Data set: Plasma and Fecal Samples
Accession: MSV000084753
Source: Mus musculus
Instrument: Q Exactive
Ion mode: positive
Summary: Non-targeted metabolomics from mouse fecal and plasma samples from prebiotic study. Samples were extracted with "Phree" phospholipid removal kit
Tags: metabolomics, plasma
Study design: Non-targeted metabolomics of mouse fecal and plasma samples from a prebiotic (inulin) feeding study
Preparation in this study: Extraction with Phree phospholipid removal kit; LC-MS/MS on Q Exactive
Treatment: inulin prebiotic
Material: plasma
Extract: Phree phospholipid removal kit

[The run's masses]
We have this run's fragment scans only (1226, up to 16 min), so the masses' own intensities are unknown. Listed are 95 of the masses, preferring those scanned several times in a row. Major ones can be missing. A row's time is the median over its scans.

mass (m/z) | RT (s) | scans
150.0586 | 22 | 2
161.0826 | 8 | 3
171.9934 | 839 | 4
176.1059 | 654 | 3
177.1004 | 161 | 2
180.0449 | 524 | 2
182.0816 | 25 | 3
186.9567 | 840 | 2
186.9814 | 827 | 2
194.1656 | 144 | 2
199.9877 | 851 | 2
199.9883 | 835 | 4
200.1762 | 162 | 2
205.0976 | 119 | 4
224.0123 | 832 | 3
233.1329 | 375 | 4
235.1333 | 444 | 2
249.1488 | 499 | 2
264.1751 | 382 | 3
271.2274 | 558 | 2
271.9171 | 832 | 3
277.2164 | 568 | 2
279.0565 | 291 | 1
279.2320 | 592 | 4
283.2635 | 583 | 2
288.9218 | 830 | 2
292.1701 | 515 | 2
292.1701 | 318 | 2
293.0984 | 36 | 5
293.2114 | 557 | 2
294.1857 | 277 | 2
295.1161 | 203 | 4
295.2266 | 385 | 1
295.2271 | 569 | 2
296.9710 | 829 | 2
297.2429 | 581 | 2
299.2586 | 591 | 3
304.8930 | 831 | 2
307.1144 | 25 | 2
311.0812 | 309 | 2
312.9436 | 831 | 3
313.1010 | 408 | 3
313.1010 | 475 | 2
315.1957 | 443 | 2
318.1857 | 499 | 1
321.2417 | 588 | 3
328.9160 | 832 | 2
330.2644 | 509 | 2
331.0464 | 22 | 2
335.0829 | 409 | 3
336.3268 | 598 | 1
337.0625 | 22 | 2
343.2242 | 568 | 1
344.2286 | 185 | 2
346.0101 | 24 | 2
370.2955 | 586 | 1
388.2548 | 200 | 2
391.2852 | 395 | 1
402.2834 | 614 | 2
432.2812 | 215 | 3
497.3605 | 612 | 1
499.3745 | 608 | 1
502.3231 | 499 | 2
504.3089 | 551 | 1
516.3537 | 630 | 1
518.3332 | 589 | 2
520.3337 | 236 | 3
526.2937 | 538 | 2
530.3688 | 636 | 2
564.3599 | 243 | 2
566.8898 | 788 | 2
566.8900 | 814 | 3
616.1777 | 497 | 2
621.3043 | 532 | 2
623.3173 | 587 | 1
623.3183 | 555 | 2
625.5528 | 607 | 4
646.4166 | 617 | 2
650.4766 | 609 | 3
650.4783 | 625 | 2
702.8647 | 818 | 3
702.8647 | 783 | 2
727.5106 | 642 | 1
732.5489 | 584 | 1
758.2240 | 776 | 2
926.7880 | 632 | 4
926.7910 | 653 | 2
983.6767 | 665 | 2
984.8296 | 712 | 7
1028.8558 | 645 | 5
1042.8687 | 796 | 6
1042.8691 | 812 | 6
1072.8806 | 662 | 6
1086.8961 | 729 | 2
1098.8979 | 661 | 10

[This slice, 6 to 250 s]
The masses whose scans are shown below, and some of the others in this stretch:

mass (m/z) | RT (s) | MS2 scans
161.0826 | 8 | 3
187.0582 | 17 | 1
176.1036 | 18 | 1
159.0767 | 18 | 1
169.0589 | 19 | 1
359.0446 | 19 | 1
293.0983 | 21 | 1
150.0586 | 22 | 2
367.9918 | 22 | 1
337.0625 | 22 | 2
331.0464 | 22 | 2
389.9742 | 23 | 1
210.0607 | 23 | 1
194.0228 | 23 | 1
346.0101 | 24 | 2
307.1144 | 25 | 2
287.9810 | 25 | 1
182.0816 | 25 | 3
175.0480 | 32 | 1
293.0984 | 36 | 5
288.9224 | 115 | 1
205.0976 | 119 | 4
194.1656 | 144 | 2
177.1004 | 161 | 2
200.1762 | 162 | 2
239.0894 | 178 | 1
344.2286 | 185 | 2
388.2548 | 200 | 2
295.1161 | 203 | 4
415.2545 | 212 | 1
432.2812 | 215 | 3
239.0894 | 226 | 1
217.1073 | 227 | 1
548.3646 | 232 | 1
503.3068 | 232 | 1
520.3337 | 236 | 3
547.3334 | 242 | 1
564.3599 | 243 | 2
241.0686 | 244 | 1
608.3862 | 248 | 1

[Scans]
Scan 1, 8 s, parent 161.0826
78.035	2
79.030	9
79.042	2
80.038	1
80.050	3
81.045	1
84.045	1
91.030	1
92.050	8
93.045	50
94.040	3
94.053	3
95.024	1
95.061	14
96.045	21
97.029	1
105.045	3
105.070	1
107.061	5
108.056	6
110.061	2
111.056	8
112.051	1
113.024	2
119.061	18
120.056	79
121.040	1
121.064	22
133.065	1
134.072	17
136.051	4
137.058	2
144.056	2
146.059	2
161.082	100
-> Composition C8H9N4+; not identified further. Confidence 1.00.
Peaks:
79.030: C4H3N2+ (C4H6N2 lost)
92.050: C6H6N+ (C2H3N3 lost)
93.045: C5H5N2+ (C3H4N2 lost)
95.061: C5H7N2+ (C3H2N2 lost)
107.061: C6H7N2+ (C2H2N2 lost)
108.056: C5H6N3+ (C3H3N lost)
119.061: C7H7N2+ (CH2N2 lost)
120.056: C6H6N3+ (C2H3N lost)
121.064: C6H7N3+•
134.072: C7H8N3+ (HCN lost)
161.082: C8H9N4+ (precursor)

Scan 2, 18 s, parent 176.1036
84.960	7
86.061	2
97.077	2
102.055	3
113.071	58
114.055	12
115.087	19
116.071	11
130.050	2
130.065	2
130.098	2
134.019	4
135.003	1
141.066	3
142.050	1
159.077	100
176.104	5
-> C6H13N3O3, seen as [M+H]+. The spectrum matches Citrulline, NC(=O)NCCCC(N)C(=O)O (MSI level 2). (Organic acids and derivatives / Carboxylic acids and derivatives).
Peaks:
86.061: C4H8NO+ (C2H6N2O2 lost)
97.077: C5H9N2+ (CH5NO3 lost)
113.071: C5H9N2O+ (CH5NO2 lost)
114.055: C5H8NO2+ (CH6N2O lost)
115.087: C5H11N2O+ (CH3NO2 lost)
116.071: C5H10NO2+ (CH4N2O lost)
141.066: C6H9N2O2+ (H2O + NH3 lost)
159.077: C6H11N2O3+ (NH3 lost)
176.104: C6H14N3O3+ (precursor)

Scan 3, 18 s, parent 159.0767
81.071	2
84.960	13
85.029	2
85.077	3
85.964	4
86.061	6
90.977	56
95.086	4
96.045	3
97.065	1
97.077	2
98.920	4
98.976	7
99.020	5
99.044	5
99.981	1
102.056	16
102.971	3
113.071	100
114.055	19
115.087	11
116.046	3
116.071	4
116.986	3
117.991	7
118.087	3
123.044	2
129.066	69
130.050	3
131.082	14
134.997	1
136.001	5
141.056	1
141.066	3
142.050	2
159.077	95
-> Comes out with scan 2, and the two masses fit one molecule, C6H13N3O3, as [M+H]+ there and [M+H-NH3]+ here. So this ion is probably C6H11N2O3+.
Peaks:
86.061: C4H8NO+ (C2H3NO2 lost)
99.020: C3H3N2O2+ (C3H8O lost)
99.044: C5H7O2+ (CH4N2O lost)
102.056: C4H8NO2+ (C2H3NO lost)
113.071: C5H9N2O+ (CH2O2 lost)
114.055: C5H8NO2+ (CH3NO lost)
115.087: C5H11N2O+ (CO2 lost)
116.071: C5H10NO2+ (HNCO lost)
129.066: C5H9N2O2+ (CH2O lost)
131.082: C5H11N2O2+ (CO lost)
159.077: C6H11N2O3+ (precursor)

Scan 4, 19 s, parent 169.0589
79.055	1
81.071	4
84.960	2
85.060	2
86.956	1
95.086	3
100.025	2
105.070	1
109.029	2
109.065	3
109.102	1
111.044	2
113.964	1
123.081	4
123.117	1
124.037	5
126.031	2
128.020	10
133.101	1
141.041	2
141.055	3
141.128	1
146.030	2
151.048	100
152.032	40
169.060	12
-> Glutamine, NC(=O)CCC(N)C(=O)O; C5H10N2O3, [M+Na]+. No standard was run. Confidence 0.91. Likely class: Carboxylic acids and derivatives.
Possible structures for C5H10N2O3 [M+Na]+ (probability):
Glutamine, NC(=O)CCC(N)C(=O)O 91%
other 9%
Peaks:
124.037: C4H7NNaO2+ (CH3NO lost)
151.048: C5H8N2NaO2+ (H2O lost)
152.032: C5H7NNaO3+ (NH3 lost)
169.060: C5H10N2NaO3+ (precursor)

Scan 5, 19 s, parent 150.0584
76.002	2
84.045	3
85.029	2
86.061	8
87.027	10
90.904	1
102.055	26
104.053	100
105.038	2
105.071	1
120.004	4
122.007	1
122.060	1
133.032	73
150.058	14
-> Methionine, CSCCC(N)C(=O)O; C5H11NO2S, [M+H]+. No standard was run. Confidence 0.90.
Possible structures for C5H11NO2S [M+H]+ (probability):
Methionine, CSCCC(N)C(=O)O 90%
other 10%
Peaks:
86.061: C4H8NO+ (CH4OS lost)
87.027: C4H7S+ (CH5NO2 lost)
102.055: C4H8NO2+ (CH4S lost)
104.053: C4H10NS+ (CH2O2 lost)
133.032: C5H9O2S+ (NH3 lost)
150.058: C5H12NO2S+ (precursor)

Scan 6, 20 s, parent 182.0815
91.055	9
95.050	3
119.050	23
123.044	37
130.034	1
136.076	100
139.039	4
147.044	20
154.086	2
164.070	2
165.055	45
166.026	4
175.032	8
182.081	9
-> Putatively Tyrosine (C9H11NO3, [M+H]+): NC(Cc1ccc(O)cc1)C(=O)O A positional isomer or stereoisomer could give the same spectrum.
Peaks:
91.055: C7H7+ (C2H5NO3 lost)
95.050: C6H7O+ (C3H5NO2 lost)
119.050: C8H7O+ (CH5NO2 lost)
123.044: C7H7O2+ (C2H5NO lost)
136.076: C8H10NO+ (CH2O2 lost)
147.044: C9H7O2+ (H2O + NH3 lost)
165.055: C9H9O3+ (NH3 lost)
182.081: C9H12NO3+ (precursor)

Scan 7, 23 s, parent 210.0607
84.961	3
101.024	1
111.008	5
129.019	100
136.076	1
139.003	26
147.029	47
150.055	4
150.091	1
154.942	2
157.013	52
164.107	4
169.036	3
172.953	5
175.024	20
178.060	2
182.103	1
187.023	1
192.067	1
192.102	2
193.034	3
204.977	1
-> Citric acid, C6H8O7, [M+NH4]+, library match (level 2). SMILES O=C(O)CC(O)(CC(=O)O)C(=O)O Regioisomers cannot be ruled out by MS2.
Peaks:
111.008: C5H3O3+
129.019: C5H5O4+
147.029: C5H7O5+ (CH5NO2 lost)
157.013: C6H5O5+ (2 H2O + NH3 lost)
175.024: C6H7O6+ (H2O + NH3 lost)
193.034: C6H9O7+ (NH3 lost)

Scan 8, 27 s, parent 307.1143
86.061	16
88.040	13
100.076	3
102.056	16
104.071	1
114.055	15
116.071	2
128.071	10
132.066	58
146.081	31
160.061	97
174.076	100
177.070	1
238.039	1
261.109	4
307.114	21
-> Likely formula C11H18N2O8 ([M+H]+, ion C11H19N2O8+). Confidence 1.00.
Possible structures for C11H18N2O8 [M+H]+ (probability):
CC(C(=O)O)N(CCN(CC(=O)O)CC(=O)O)CC(=O)O 14%
COC(=O)CN(CCN(CC(=O)O)CC(=O)O)CC(=O)O (in silico) 4%
CC(CN(CC(=O)O)CC(=O)O)N(CC(=O)O)CC(=O)O 3%
other 79%
Peaks:
86.061: C4H8NO+
88.040: C3H6NO2+
102.056: C4H8NO2+
114.055: C5H8NO2+ (C6H11NO6 lost)
128.071: C6H10NO2+ (C5H9NO6 lost)
132.066: C5H10NO3+ (C6H9NO5 lost)
146.081: C6H12NO3+ (C5H7NO5 lost)
160.061: C6H10NO4+ (C5H9NO4 lost)
174.076: C7H12NO4+ (C4H7NO4 lost)
261.109: C10H17N2O6+ (CH2O2 lost)
307.114: C11H19N2O8+ (precursor)

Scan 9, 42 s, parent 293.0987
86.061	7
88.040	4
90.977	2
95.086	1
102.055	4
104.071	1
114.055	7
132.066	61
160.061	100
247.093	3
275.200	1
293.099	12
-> [M+H]+, C10H16N2O8, OC(=O)CN(CCN(CC(=O)O)CC(=O)O)CC(=O)O, EDTA [level 2] Regioisomers cannot be ruled out by MS2. Compound class: Carboxylic acids and derivatives.
Peaks:
86.061: C4H8NO+
88.040: C3H6NO2+
102.055: C4H8NO2+ (C6H9NO6 lost)
104.071: C4H10NO2+ (C6H7NO6 lost)
114.055: C5H8NO2+ (C5H9NO6 lost)
132.066: C5H10NO3+ (C5H7NO5 lost)
160.061: C6H10NO4+ (C4H7NO4 lost)
247.093: C9H15N2O6+ (CH2O2 lost)
293.099: C10H17N2O8+ (precursor)

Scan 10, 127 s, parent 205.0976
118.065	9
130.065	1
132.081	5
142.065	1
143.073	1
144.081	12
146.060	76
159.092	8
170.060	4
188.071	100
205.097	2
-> Putatively Tryptophan (C11H12N2O2, [M+H]+): NC(Cc1c[nH]c2ccccc12)C(=O)O Could also be O=C(O)CNCc1c[nH]c2ccccc12.
Peaks:
118.065: C8H8N+ (C3H5NO2 lost)
130.065: C9H8N+ (C2H5NO2 lost)
132.081: C9H10N+ (C2H3NO2 lost)
142.065: C10H8N+ (CH5NO2 lost)
144.081: C10H10N+ (CH3NO2 lost)
146.060: C9H8NO+ (C2H5NO lost)
159.092: C10H11N2+ (CH2O2 lost)
170.060: C11H8NO+ (H2O + NH3 lost)
188.071: C11H10NO2+ (NH3 lost)
205.097: C11H13N2O2+ (precursor)

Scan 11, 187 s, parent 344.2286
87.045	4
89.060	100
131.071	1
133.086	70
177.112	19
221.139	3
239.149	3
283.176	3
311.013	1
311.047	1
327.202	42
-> heptaethylene glycol, OCCOCCOCCOCCOCCOCCOCCO; C14H30O8, [M+NH4]+. No standard was run. Confidence 0.96. Likely class: Organooxygen compounds.
Possible structures for C14H30O8 [M+NH4]+ (probability):
heptaethylene glycol, OCCOCCOCCOCCOCCOCCOCCO 96%
other 4%
Peaks:
89.060: C4H9O2+
133.086: C6H13O3+
177.112: C8H17O4+
327.202: C14H31O8+ (NH3 lost)

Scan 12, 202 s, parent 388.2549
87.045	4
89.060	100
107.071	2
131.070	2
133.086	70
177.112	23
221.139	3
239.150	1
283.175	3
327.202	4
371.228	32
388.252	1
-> Octaethylene glycol, OCCOCCOCCOCCOCCOCCOCCOCCO; C16H34O9, [M+NH4]+. No standard was run. Confidence 0.92. Likely class: Organooxygen compounds.
Possible structures for C16H34O9 [M+NH4]+ (probability):
Octaethylene glycol, OCCOCCOCCOCCOCCOCCOCCOCCO 92%
other 8%
Peaks:
87.045: C4H7O2+
89.060: C4H9O2+
133.086: C6H13O3+
177.112: C8H17O4+
371.228: C16H35O9+ (NH3 lost)
388.252: C16H38NO9+ (precursor)

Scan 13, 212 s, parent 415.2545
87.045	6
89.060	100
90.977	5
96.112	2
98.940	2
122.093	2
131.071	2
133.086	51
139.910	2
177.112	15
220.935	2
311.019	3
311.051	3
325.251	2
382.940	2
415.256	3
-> Nonaethylene glycol, OCCOCCOCCOCCOCCOCCOCCOCCOCCO; C18H38O10, [M+H]+. No standard was run. Confidence 0.91. Likely class: Organooxygen compounds.
Possible structures for C18H38O10 [M+H]+ (probability):
Nonaethylene glycol, OCCOCCOCCOCCOCCOCCOCCOCCOCCO 91%
other 9%
Peaks:
87.045: C4H7O2+
89.060: C4H9O2+
133.086: C6H13O3+
177.112: C8H17O4+
415.256: C18H39O10+ (precursor)

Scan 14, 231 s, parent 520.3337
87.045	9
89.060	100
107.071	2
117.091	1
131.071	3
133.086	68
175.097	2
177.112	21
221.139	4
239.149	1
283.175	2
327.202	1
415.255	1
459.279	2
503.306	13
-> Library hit: undecaethylene glycol; C22H46O12; [M+NH4]+; OCCOCCOCCOCCOCCOCCOCCOCCOCCOCCOCCO.
Peaks:
87.045: C4H7O2+
89.060: C4H9O2+
131.071: C6H11O3+
133.086: C6H13O3+
175.097: C8H15O4+
177.112: C8H17O4+
221.139: C10H21O5+
503.306: C22H47O12+ (NH3 lost)

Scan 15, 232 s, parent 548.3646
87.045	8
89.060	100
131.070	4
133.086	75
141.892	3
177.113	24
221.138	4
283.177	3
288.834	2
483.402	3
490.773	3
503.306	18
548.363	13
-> Likely formula C24H50O12 ([M+NH4]+, ion C24H54NO12+). Confidence 0.94.
Possible structures for C24H50O12 [M+NH4]+ (probability):
CCOCCOCCOCCOCCOCCOCCOCCOCCOCCOCCOCCO (in silico) 13%
other 87%
Peaks:
87.045: C4H7O2+
89.060: C4H9O2+
131.070: C6H11O3+
133.086: C6H13O3+
177.113: C8H17O4+
221.138: C10H21O5+
548.363: C24H54NO12+ (precursor)

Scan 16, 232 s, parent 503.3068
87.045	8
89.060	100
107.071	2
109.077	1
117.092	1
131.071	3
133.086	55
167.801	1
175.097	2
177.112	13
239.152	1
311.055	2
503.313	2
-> Comes out with scan 14, and together they fit one molecule, C22H46O12, as [M+NH4]+ there and [M+H]+ here. Putatively undecaethylene glycol (C22H46O12, [M+H]+): C(COCCOCCO)OCCOCCOCCOCCOCCOCCOCCOCCO No standard was run, so an isomer is possible. Class: Organooxygen compounds.
Peaks:
87.045: C4H7O2+
89.060: C4H9O2+
107.071: C4H11O3+
117.092: C6H13O2+
131.071: C6H11O3+
133.086: C6H13O3+
175.097: C8H15O4+
177.112: C8H17O4+
503.313: C22H47O12+ (precursor)

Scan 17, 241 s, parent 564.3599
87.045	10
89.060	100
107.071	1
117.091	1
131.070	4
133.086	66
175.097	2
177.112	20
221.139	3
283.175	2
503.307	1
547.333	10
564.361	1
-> [M+NH4]+ of dodecaethylene glycol (C24H50O13); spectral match. OCCOCCOCCOCCOCCOCCOCCOCCOCCOCCOCCOCCO. Class: Organic oxygen compounds > Organooxygen compounds.
Peaks:
87.045: C4H7O2+
89.060: C4H9O2+
117.091: C6H13O2+
131.070: C6H11O3+
133.086: C6H13O3+
175.097: C8H15O4+
177.112: C8H17O4+
221.139: C10H21O5+
503.307: C22H47O12+ (C2H7NO lost)
547.333: C24H51O13+ (NH3 lost)
564.361: C24H54NO13+ (precursor)

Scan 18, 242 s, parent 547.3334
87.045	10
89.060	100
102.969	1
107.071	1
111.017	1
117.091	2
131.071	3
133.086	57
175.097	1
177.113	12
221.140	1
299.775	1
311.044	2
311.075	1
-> Elutes with scan 17, and the two masses fit one molecule, C24H50O13, as [M+NH4]+ there and [M+H]+ here. [M+H]+ of C24H50O13, probably dodecaethylene glycol, OCCOCCOCCOCCOCCOCCOCCOCCOCCOCCOCCOCCO. Confidence 0.84. Likely class: Organooxygen compounds.
Possible structures for C24H50O13 [M+H]+ (probability):
dodecaethylene glycol, OCCOCCOCCOCCOCCOCCOCCOCCOCCOCCOCCOCCO 84%
other 16%
Peaks:
87.045: C4H7O2+
89.060: C4H9O2+
133.086: C6H13O3+
177.113: C8H17O4+

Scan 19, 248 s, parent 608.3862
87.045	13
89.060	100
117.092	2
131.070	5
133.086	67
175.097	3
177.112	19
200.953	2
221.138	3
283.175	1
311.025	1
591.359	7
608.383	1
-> Tentative: HO-PEG13-OH (C26H54O14, [M+NH4]+), OCCOCCOCCOCCOCCOCCOCCOCCOCCOCCOCCOCCOCCO, or a close isomer.
Peaks:
87.045: C4H7O2+
89.060: C4H9O2+
117.092: C6H13O2+
133.086: C6H13O3+
177.112: C8H17O4+
608.383: C26H58NO14+ (precursor)

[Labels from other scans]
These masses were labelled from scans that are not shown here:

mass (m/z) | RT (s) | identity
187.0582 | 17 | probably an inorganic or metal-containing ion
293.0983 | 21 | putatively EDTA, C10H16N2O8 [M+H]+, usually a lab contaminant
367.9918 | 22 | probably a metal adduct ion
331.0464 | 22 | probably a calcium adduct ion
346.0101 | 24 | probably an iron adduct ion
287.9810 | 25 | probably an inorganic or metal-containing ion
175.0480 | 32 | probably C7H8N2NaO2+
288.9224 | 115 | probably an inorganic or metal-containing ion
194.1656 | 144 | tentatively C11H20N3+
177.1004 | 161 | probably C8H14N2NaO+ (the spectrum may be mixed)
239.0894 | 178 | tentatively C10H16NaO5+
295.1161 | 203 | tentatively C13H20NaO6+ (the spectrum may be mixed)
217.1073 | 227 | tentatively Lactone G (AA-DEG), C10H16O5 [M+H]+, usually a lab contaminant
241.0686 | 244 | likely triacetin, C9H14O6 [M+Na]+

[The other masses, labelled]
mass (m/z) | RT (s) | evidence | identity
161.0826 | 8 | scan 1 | C8H9N4+
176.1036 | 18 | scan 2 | putatively Citrulline, C6H13N3O3 [M+H]+
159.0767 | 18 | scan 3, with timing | probably [M+H-NH3]+ of the molecule that gives 176.1036 (putatively Citrulline)
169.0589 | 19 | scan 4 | Glutamine, C5H10N2O3 [M+Na]+
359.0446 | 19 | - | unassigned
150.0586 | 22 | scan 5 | Methionine, C5H11NO2S [M+H]+
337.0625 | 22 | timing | probably [M+2Na-H]+ of the molecule that gives 293.0983 (putatively EDTA), usually a lab contaminant
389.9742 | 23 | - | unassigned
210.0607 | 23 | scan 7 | putatively Citric acid, C6H8O7 [M+NH4]+
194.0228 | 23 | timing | probably [M+2Na-H]+ of the molecule that gives 150.0586 (Methionine)
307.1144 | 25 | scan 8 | probably C11H18N2O8 [M+H]+
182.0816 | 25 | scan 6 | putatively Tyrosine, C9H11NO3 [M+H]+
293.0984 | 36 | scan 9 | putatively EDTA, C10H16N2O8 [M+H]+, usually a lab contaminant
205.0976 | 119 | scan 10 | putatively Tryptophan or an isomer, C11H12N2O2 [M+H]+
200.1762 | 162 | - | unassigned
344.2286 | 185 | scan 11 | heptaethylene glycol, C14H30O8 [M+NH4]+, usually a lab contaminant
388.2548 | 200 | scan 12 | Octaethylene glycol, C16H34O9 [M+NH4]+, usually a lab contaminant
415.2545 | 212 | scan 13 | Nonaethylene glycol, C18H38O10 [M+H]+, usually a lab contaminant
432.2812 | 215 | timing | probably [M+NH4]+ of the molecule that gives 415.2545 (Nonaethylene glycol), usually a lab contaminant
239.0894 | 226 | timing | probably [M+Na]+ of the molecule that gives 217.1073 (tentatively Lactone G (AA-DEG)), usually a lab contaminant
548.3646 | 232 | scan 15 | probably C24H50O12 [M+NH4]+
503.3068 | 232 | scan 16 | putatively undecaethylene glycol, C22H46O12 [M+H]+, usually a lab contaminant
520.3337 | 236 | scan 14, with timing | probably [M+NH4]+ of the molecule that gives 503.3068 (putatively undecaethylene glycol), usually a lab contaminant
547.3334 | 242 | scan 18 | likely dodecaethylene glycol, C24H50O13 [M+H]+, usually a lab contaminant
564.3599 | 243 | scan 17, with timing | probably [M+NH4]+ of the molecule that gives 547.3334 (likely dodecaethylene glycol), usually a lab contaminant
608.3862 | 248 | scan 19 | tentatively HO-PEG13-OH or an isomer, C26H54O14 [M+NH4]+, usually a lab contaminant

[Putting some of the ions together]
- At 18 s, 2 masses probably come from one molecule, putatively Citrulline (C6H13N3O3): 176.1036 [M+H]+ and 159.0767 [M+H-NH3]+.
- At 21 s, 2 masses probably come from one molecule, putatively EDTA (C10H16N2O8), usually a lab contaminant: 293.0983 [M+H]+ and 337.0625 [M+2Na-H]+.
- At 22 s, 2 masses probably come from one molecule, Methionine (C5H11NO2S): 150.0586 [M+H]+ and 194.0228 [M+2Na-H]+.
- At 212 s, 2 masses probably come from one molecule, Nonaethylene glycol (C18H38O10), usually a lab contaminant: 415.2545 [M+H]+ and 432.2812 [M+NH4]+.
- At 227 s, 2 masses probably come from one molecule, tentatively Lactone G (AA-DEG) (C10H16O5), usually a lab contaminant: 217.1073 [M+H]+ and 239.0894 [M+Na]+.
- At 232 s, 2 masses probably come from one molecule, putatively undecaethylene glycol (C22H46O12), usually a lab contaminant: 503.3068 [M+H]+ and 520.3337 [M+NH4]+.
- At 242 s, 2 masses probably come from one molecule, likely dodecaethylene glycol (C24H50O13), usually a lab contaminant: 547.3334 [M+H]+ and 564.3599 [M+NH4]+.